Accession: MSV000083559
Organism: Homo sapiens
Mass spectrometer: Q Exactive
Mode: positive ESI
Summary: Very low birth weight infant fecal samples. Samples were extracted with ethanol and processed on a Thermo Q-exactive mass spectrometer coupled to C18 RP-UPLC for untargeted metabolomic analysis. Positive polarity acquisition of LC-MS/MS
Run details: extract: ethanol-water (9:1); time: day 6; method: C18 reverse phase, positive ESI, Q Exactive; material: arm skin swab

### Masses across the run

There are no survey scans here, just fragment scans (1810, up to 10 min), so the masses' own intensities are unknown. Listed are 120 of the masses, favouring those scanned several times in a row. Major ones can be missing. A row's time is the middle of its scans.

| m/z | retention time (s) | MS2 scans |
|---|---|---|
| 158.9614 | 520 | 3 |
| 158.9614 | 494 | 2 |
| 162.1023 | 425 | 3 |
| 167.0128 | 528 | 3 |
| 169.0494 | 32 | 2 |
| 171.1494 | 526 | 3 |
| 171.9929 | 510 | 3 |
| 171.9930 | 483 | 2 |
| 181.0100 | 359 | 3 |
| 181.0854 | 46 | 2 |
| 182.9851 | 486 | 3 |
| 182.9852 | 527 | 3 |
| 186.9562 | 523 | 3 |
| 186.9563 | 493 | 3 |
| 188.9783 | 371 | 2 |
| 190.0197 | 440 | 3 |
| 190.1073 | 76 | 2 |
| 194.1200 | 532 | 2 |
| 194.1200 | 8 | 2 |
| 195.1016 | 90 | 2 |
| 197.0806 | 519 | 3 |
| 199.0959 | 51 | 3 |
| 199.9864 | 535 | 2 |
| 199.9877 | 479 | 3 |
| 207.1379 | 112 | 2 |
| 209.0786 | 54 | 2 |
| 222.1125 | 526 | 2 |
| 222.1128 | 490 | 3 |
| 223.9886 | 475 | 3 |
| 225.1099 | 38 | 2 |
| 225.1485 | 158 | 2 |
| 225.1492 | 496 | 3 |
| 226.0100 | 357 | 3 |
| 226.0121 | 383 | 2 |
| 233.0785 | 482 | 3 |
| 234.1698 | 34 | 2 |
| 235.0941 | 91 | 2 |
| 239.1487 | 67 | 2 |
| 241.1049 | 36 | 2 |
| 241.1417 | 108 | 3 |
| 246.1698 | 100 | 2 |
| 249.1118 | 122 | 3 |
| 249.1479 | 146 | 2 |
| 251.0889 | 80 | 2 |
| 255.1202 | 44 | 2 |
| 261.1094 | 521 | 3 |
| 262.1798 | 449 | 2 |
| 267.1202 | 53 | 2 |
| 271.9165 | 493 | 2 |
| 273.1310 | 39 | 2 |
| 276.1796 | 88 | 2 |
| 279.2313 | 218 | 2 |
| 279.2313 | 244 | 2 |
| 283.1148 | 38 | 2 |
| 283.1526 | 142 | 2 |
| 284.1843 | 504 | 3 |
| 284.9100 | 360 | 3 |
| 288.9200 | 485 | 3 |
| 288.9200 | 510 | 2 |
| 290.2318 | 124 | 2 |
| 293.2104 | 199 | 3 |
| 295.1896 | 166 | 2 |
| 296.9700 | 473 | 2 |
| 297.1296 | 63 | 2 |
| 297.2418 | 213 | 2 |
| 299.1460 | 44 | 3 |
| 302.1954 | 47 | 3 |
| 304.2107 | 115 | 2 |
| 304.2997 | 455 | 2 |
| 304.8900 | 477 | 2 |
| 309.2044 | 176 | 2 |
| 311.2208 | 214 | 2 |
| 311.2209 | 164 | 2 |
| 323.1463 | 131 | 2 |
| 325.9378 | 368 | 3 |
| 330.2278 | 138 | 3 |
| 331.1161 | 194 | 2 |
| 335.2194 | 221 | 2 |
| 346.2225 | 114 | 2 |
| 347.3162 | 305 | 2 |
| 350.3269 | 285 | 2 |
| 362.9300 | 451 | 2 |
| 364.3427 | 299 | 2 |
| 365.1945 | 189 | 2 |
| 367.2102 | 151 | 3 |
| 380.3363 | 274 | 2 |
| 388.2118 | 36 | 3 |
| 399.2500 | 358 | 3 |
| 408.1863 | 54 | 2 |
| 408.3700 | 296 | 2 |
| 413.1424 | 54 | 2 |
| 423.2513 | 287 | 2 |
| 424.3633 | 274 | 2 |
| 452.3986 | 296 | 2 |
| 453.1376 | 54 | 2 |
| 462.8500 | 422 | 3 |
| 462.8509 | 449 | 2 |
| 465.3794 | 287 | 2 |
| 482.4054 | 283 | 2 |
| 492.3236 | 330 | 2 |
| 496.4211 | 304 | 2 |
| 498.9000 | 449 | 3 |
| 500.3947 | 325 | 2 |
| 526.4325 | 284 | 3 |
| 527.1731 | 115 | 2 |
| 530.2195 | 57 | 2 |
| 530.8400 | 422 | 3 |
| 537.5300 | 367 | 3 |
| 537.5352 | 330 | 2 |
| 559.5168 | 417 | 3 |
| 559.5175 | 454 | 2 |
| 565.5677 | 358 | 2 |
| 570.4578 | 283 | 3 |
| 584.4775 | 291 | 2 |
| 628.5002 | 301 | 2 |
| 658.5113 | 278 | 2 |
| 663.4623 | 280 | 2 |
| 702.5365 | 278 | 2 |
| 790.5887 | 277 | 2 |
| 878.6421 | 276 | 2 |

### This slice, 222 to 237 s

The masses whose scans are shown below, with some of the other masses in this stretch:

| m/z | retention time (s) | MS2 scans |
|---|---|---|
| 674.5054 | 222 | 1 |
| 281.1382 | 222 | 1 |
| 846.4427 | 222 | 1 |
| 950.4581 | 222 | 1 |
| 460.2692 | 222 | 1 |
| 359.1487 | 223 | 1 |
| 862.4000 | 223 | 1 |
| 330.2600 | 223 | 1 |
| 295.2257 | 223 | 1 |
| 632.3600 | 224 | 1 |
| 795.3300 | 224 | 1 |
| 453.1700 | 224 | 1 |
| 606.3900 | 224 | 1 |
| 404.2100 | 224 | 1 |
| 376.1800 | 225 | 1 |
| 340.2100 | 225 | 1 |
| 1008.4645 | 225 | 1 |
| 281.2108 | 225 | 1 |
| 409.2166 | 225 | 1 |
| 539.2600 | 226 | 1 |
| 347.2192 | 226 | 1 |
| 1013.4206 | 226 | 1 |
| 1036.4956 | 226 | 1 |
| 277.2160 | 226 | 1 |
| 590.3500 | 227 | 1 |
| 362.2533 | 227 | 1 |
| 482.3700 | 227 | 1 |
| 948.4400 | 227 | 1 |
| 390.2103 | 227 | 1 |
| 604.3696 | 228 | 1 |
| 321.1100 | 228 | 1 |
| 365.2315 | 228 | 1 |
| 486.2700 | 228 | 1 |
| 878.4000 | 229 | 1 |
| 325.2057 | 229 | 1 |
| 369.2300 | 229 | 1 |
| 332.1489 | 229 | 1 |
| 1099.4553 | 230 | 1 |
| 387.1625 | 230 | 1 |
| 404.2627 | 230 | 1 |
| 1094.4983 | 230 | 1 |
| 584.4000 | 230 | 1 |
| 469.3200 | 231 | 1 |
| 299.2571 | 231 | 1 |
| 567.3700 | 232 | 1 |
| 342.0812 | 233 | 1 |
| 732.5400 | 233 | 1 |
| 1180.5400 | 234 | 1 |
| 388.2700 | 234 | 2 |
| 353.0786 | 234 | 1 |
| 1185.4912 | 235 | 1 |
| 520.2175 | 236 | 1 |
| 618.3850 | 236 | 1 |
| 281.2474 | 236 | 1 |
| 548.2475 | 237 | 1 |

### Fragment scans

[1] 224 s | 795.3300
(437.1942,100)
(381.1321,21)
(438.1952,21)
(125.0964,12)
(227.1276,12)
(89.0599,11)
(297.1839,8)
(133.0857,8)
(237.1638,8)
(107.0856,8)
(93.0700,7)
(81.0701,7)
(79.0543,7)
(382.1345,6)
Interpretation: Small ions: 125.0964 C8H13O+, 107.0856 C8H11+, 93.0700 C7H9+, 89.0599 C4H9O2+, 81.0701 C6H9+, 79.0543 C6H7+.

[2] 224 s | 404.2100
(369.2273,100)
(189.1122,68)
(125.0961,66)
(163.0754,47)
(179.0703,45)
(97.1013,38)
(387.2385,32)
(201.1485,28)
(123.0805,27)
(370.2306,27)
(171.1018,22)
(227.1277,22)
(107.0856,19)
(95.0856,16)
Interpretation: Small ions: 107.0856 C8H11+, 97.1013 C7H13+, 95.0856 C7H11+.

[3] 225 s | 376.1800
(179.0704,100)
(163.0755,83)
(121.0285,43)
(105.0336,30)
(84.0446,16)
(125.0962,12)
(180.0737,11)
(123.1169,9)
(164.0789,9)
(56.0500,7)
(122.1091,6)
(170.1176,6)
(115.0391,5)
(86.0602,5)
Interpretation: Small ions: 123.1169 C9H15+, 115.0391 C5H7O3+, 86.0602 C4H8NO+, 84.0446 C4H6NO+, 56.0500 C3H6N+.

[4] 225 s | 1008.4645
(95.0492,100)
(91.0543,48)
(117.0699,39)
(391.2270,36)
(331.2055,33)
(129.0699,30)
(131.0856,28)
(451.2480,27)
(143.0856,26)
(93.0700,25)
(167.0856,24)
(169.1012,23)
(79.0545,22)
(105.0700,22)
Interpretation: Small ions: 169.1012 C13H13+, 143.0856 C11H11+, 131.0856 C10H11+, 129.0699 C10H9+, 117.0699 C9H9+, 105.0700 C8H9+, 93.0700 C7H9+, 91.0543 C7H7+, 79.0545 C6H7+.

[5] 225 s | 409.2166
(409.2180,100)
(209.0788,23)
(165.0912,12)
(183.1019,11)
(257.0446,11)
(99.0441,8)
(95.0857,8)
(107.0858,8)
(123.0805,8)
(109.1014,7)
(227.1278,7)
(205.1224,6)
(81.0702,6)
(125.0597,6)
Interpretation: Small ions: 109.1014 C8H13+, 107.0858 C8H11+, 95.0857 C7H11+, 81.0702 C6H9+.

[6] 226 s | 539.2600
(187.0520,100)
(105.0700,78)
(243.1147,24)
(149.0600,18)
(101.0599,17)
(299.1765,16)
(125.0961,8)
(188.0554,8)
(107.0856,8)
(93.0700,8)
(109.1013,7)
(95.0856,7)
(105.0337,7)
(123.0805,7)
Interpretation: Small ions: 109.1013 C8H13+, 107.0856 C8H11+, 105.0700 C8H9+, 95.0856 C7H11+, 93.0700 C7H9+.

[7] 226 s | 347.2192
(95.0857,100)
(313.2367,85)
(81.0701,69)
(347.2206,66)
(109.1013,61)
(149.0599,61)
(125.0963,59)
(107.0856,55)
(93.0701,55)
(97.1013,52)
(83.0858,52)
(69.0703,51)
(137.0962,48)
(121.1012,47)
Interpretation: Ion C19H32NaO4+, likely [M+Na]+ of C19H32O4; structure open. This scan alone may not settle the call.
Peak formulas, by exact mass: 69.0703 C5H9+; 81.0701 C6H9+; 83.0858 C6H11+; 93.0701 C7H9+; 95.0857 C7H11+; 97.1013 C7H13+; 107.0856 C8H11+; 109.1013 C8H13+; 121.1012 C9H13+; 125.0963 C8H13O+; 137.0962 C9H13O+; 149.0599 C9H9O2+; 347.2206 C19H32NaO4+ precursor

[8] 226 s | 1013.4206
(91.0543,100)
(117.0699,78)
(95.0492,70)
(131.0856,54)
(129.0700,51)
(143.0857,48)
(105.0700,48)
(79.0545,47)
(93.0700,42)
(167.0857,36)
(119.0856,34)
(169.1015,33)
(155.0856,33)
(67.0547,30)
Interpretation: Small ions: 169.1015 C13H13+, 155.0856 C12H11+, 143.0857 C11H11+, 131.0856 C10H11+, 129.0700 C10H9+, 119.0856 C9H11+, 117.0699 C9H9+, 105.0700 C8H9+, 93.0700 C7H9+, 91.0543 C7H7+, 79.0545 C6H7+, 67.0547 C5H7+.

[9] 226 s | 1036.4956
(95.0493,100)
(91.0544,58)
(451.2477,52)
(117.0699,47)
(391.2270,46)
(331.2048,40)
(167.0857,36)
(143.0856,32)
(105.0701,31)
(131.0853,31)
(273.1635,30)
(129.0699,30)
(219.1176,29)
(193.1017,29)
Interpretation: Small ions: 143.0856 C11H11+, 131.0853 C10H11+, 129.0699 C10H9+, 117.0699 C9H9+, 105.0701 C8H9+, 91.0544 C7H7+.

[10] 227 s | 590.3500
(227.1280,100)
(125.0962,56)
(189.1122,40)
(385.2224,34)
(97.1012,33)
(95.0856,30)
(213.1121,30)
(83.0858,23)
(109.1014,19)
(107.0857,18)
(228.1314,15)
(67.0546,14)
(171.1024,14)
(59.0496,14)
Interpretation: Small ions: 171.1024 C9H15O3+, 109.1014 C8H13+, 107.0857 C8H11+, 97.1012 C7H13+, 95.0856 C7H11+, 83.0858 C6H11+, 67.0546 C5H7+, 59.0496 C3H7O+.

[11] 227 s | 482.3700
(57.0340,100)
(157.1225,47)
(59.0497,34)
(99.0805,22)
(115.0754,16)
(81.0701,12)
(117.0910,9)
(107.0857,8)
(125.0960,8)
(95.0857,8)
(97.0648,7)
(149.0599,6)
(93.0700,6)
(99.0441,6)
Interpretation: Ion C24H52NO8+, likely [M+NH4]+ of C24H48O8; structure open.
Peak formulas, by exact mass: 57.0340 C3H5O+; 59.0497 C3H7O+; 81.0701 C6H9+; 93.0700 C7H9+; 95.0857 C7H11+; 97.0648 C6H9O+; 99.0441 C5H7O2+; 99.0805 C6H11O+; 107.0857 C8H11+; 115.0754 C6H11O2+; 117.0910 C6H13O2+; 125.0960 C8H13O+; 149.0599 C9H9O2+; 157.1225 C9H17O2+
Candidates for C24H48O8 [M+NH4]+, with the chance of each: C=CCOCC(C)OCC(C)OCC(C)OCC(C)OCC(C)OCC(C)OCC(C)O (in silico), p=0.10; 1,5,9,13,17,21,25,29-octaoxacyclodotriacontane, C1COCCCOCCCOCCCOCCCOCCCOCCCOCCCOC1, p=0.08; not listed, p=0.82

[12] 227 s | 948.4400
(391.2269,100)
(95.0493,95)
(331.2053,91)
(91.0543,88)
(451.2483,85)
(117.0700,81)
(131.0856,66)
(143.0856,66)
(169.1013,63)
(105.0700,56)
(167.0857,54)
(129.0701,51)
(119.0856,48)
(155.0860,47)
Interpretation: Small ions: 169.1013 C13H13+, 155.0860 C12H11+, 143.0856 C11H11+, 131.0856 C10H11+, 129.0701 C10H9+, 119.0856 C9H11+, 117.0700 C9H9+, 105.0700 C8H9+, 91.0543 C7H7+.

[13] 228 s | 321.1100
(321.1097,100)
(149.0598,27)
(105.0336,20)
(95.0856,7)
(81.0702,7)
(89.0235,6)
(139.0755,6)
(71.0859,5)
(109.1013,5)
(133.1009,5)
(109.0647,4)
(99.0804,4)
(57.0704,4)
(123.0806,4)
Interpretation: Best ion formula, uncertain: C15H22KO5+.
Peak formulas, by exact mass: 57.0704 C4H9+; 71.0859 C5H11+; 81.0702 C6H9+; 89.0235 C3H5O3+; 95.0856 C7H11+; 99.0804 C6H11O+; 105.0336 C7H5O+; 109.0647 C7H9O+; 109.1013 C8H13+; 123.0806 C8H11O+; 133.1009 C10H13+; 139.0755 C8H11O2+; 149.0598 C9H9O2+; 321.1097 C15H22KO5+ precursor

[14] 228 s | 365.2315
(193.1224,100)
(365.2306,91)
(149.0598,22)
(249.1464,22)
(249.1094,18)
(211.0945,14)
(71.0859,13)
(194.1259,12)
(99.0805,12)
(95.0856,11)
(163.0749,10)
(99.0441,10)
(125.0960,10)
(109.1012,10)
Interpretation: Best ion formula, uncertain: C21H33O5+. This scan alone may not settle the call.
Peak formulas, by exact mass: 71.0859 C5H11+; 95.0856 C7H11+; 99.0441 C5H7O2+; 99.0805 C6H11O+; 109.1012 C8H13+; 125.0960 C8H13O+; 149.0598 C9H9O2+; 163.0749 C10H11O2+; 193.1224 C12H17O2+; 365.2306 C21H33O5+ precursor

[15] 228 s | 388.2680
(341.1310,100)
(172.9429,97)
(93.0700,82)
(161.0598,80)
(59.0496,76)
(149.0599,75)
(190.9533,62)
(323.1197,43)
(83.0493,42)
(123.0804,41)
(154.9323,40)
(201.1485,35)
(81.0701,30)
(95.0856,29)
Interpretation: Ion C20H38NO6+, likely [M+NH4]+ of C20H34O6; structure open. This scan alone may not settle the call.
Peak formulas, by exact mass: 59.0496 C3H7O+; 81.0701 C6H9+; 83.0493 C5H7O+; 93.0700 C7H9+; 95.0856 C7H11+; 123.0804 C8H11O+; 149.0599 C9H9O2+; 161.0598 C10H9O2+; 201.1485 C11H21O3+

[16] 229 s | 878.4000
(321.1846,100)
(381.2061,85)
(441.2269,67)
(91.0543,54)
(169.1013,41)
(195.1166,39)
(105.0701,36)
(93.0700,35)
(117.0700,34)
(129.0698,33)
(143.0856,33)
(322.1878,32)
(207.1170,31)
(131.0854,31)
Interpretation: Small ions: 169.1013 C13H13+, 143.0856 C11H11+, 131.0854 C10H11+, 129.0698 C10H9+, 117.0700 C9H9+, 105.0701 C8H9+, 93.0700 C7H9+, 91.0543 C7H7+.

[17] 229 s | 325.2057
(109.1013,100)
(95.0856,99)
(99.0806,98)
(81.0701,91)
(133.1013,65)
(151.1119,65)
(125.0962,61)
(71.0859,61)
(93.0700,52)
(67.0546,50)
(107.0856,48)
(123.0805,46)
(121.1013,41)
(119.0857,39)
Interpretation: Small ions: 133.1013 C10H13+, 121.1013 C9H13+, 119.0857 C9H11+, 109.1013 C8H13+, 107.0856 C8H11+, 95.0856 C7H11+, 93.0700 C7H9+, 81.0701 C6H9+, 71.0859 C5H11+, 67.0546 C5H7+. Tentative formulas, best first: C15H33O5S+, score 0.17.

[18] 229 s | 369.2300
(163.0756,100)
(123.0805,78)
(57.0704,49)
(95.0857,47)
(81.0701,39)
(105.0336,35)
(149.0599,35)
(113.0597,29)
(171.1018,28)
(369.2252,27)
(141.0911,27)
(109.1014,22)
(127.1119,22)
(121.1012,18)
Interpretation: Small ions: 121.1012 C9H13+, 109.1014 C8H13+, 95.0857 C7H11+, 81.0701 C6H9+, 57.0704 C4H9+.

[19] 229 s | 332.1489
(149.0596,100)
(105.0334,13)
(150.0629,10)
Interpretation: Tentatively Diethylene glycol dibenzoate, O=C(OCCOCCOC(=O)c1ccccc1)c1ccccc1 (C18H18O5, [M+NH4]+). Likely class: Benzene and substituted derivatives.
Peak formulas, by exact mass: 105.0334 C7H5O+; 149.0596 C9H9O2+
Candidates for C18H18O5 [M+NH4]+, with the chance of each: Diethylene glycol dibenzoate, O=C(OCCOCCOC(=O)c1ccccc1)c1ccccc1, p=0.70; not listed, p=0.30

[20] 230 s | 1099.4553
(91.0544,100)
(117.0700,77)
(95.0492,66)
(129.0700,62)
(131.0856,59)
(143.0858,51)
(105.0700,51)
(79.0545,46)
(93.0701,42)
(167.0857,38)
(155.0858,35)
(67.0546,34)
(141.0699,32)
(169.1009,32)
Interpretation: Small ions: 169.1009 C13H13+, 155.0858 C12H11+, 143.0858 C11H11+, 141.0699 C11H9+, 131.0856 C10H11+, 129.0700 C10H9+, 117.0700 C9H9+, 105.0700 C8H9+, 93.0701 C7H9+, 91.0544 C7H7+, 79.0545 C6H7+, 67.0546 C5H7+.

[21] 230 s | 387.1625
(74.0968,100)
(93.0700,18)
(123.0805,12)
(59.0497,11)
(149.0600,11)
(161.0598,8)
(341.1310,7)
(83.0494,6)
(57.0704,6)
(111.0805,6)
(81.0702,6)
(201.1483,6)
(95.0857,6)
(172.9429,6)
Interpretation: Small ions: 95.0857 C7H11+, 93.0700 C7H9+, 83.0494 C5H7O+, 81.0702 C6H9+, 74.0968 C4H12N+, 59.0497 C3H7O+, 57.0704 C4H9+.

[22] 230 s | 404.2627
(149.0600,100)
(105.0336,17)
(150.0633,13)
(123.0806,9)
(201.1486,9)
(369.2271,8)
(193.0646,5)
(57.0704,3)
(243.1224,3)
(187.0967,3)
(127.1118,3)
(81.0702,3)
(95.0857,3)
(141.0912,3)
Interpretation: Ion C20H38NO7+, likely [M+NH4]+ of C20H34O7; structure open. This scan alone may not settle the call.
Peak formulas, by exact mass: 105.0336 C7H5O+; 123.0806 C8H11O+; 149.0600 C9H9O2+; 193.0646 C14H9O+; 201.1486 C11H21O3+; 369.2271 C20H33O6+ (H2O + NH3 lost)

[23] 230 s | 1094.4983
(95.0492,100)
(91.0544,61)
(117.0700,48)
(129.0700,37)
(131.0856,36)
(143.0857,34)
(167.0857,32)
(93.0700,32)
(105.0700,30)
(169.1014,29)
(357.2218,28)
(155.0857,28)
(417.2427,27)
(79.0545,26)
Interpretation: Small ions: 169.1014 C13H13+, 155.0857 C12H11+, 143.0857 C11H11+, 131.0856 C10H11+, 129.0700 C10H9+, 117.0700 C9H9+, 105.0700 C8H9+, 93.0700 C7H9+, 91.0544 C7H7+, 79.0545 C6H7+.

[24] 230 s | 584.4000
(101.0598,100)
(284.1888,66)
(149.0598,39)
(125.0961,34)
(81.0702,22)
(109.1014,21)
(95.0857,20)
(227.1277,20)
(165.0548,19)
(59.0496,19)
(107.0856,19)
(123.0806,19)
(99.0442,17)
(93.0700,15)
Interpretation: Small ions: 109.1014 C8H13+, 107.0856 C8H11+, 95.0857 C7H11+, 93.0700 C7H9+, 81.0702 C6H9+, 59.0496 C3H7O+.

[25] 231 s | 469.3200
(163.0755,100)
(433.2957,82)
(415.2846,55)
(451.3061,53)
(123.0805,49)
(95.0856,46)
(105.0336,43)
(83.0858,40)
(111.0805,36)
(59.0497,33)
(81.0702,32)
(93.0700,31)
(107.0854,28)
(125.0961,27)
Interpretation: Best ion formula, uncertain: C23H49O7S+. This scan alone may not settle the call.
Peak formulas, by exact mass: 59.0497 C3H7O+; 81.0702 C6H9+; 83.0858 C6H11+; 93.0700 C7H9+; 95.0856 C7H11+; 105.0336 C7H5O+; 107.0854 C8H11+; 111.0805 C7H11O+; 123.0805 C8H11O+; 125.0961 C8H13O+; 163.0755 C10H11O2+; 433.2957 C23H45O5S+ (2 H2O lost); 451.3061 C23H47O6S+ (H2O lost)
Candidates for C23H48O7S [M+H]+, with the chance of each: OCCOCCOCCOCCOCCOCCOCCCCCCCCCCCS, p=0.30; CCCCCCCCCCC(S)OCCOCCOCCOCCOCCOCCO, p=0.03; not listed, p=0.67

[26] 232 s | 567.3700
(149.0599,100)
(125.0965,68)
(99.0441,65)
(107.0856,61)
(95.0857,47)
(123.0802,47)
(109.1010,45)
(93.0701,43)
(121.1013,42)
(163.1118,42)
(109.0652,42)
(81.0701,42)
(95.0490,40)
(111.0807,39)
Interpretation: Small ions: 125.0965 C8H13O+, 121.1013 C9H13+, 111.0807 C7H11O+, 109.1010 C8H13+, 109.0652 C7H9O+, 107.0856 C8H11+, 95.0857 C7H11+, 93.0701 C7H9+, 81.0701 C6H9+. Tentative formulas, best first: C35H51O6+, score 0.23.

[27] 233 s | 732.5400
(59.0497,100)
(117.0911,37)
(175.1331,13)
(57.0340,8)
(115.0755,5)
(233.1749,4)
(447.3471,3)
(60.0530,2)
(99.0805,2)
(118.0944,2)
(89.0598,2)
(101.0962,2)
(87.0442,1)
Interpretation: Small ions: 59.0497 C3H7O+, 57.0340 C3H5O+. Tentative formulas, best first: C43H74NO8+, score 0.47.

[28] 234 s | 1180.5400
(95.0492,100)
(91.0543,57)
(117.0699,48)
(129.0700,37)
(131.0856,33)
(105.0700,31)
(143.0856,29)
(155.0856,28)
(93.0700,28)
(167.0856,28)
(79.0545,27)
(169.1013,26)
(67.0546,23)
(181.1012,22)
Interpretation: Small ions: 169.1013 C13H13+, 155.0856 C12H11+, 143.0856 C11H11+, 131.0856 C10H11+, 129.0700 C10H9+, 117.0699 C9H9+, 105.0700 C8H9+, 93.0700 C7H9+, 91.0543 C7H7+, 79.0545 C6H7+, 67.0546 C5H7+.

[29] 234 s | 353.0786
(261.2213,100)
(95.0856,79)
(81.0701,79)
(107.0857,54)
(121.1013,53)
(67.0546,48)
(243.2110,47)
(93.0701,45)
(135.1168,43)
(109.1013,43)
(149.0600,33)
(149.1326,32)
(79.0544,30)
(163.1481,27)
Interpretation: Appears at about the same time as scan 19, and together they fit one molecule, C18H18O5, as [M+NH4]+ there and [M+K]+ here. Without that clue: Small ions: 149.1326 C11H17+, 135.1168 C10H15+, 121.1013 C9H13+, 109.1013 C8H13+, 107.0857 C8H11+, 95.0856 C7H11+, 93.0701 C7H9+, 81.0701 C6H9+, 79.0544 C6H7+, 67.0546 C5H7+.

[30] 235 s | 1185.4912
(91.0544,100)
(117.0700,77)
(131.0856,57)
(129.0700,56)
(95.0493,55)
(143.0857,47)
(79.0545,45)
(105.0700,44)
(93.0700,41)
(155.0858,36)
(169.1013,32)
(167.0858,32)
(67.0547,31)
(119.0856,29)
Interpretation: Small ions: 169.1013 C13H13+, 155.0858 C12H11+, 143.0857 C11H11+, 131.0856 C10H11+, 129.0700 C10H9+, 119.0856 C9H11+, 117.0700 C9H9+, 105.0700 C8H9+, 93.0700 C7H9+, 91.0544 C7H7+, 79.0545 C6H7+, 67.0547 C5H7+.

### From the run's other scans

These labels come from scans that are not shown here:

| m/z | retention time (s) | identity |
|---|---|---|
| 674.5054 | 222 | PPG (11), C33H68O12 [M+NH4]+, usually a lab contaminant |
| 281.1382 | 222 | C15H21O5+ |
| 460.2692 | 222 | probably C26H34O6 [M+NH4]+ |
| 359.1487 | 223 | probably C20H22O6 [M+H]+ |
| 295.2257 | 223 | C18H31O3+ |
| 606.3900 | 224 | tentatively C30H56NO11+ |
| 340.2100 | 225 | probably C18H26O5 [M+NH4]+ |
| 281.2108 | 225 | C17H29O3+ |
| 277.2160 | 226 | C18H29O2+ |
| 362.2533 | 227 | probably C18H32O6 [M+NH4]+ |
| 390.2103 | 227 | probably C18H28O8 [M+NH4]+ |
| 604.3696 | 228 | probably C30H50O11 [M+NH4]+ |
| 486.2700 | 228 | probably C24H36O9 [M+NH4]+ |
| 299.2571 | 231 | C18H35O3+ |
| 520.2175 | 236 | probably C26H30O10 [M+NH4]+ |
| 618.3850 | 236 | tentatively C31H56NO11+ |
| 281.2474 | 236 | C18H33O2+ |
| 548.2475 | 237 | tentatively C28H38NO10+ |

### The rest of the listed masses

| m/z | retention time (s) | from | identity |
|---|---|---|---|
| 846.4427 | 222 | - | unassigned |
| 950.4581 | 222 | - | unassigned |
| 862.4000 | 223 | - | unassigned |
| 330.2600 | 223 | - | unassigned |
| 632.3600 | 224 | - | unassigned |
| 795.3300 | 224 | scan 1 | unassigned |
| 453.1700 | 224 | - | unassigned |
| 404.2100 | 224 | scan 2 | unassigned |
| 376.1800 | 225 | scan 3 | unassigned |
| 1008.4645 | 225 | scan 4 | unassigned |
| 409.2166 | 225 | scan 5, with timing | probably [M+Na]+ of the molecule that gives 404.2627 (C20H34O7) |
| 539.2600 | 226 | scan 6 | unassigned |
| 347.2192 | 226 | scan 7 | probably C19H32O4 [M+Na]+ |
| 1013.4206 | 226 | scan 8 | unassigned |
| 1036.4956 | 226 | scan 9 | unassigned |
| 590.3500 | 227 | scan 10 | unassigned |
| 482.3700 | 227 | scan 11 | probably C24H48O8 [M+NH4]+ |
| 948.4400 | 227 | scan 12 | unassigned |
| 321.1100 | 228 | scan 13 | tentatively C15H22KO5+ |
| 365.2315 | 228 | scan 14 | tentatively C21H33O5+ |
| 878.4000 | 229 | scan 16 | unassigned |
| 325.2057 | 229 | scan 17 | unassigned |
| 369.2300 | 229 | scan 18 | unassigned |
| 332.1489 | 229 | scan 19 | tentatively Diethylene glycol dibenzoate, C18H18O5 [M+NH4]+, usually a lab contaminant |
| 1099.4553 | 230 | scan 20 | unassigned |
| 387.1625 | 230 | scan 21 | unassigned |
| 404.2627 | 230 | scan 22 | probably C20H34O7 [M+NH4]+ |
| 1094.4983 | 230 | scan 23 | unassigned |
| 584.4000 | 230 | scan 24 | unassigned |
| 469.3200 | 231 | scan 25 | tentatively C23H49O7S+ |
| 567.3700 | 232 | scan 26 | unassigned |
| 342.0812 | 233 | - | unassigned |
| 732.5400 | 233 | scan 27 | unassigned |
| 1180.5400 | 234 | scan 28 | unassigned |
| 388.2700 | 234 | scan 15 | probably C20H34O6 [M+NH4]+ |
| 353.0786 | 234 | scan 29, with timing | probably [M+K]+ of the molecule that gives 332.1489 (tentatively Diethylene glycol dibenzoate), usually a lab contaminant |
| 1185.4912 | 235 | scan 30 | unassigned |

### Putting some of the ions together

- At 229 s, 2 masses probably come from one molecule, tentatively Diethylene glycol dibenzoate (C18H18O5), usually a lab contaminant: 332.1489 [M+NH4]+ and 353.0786 [M+K]+.
- At 230 s, 2 masses probably come from one molecule, C20H34O7: 404.2627 [M+NH4]+ and 409.2166 [M+Na]+.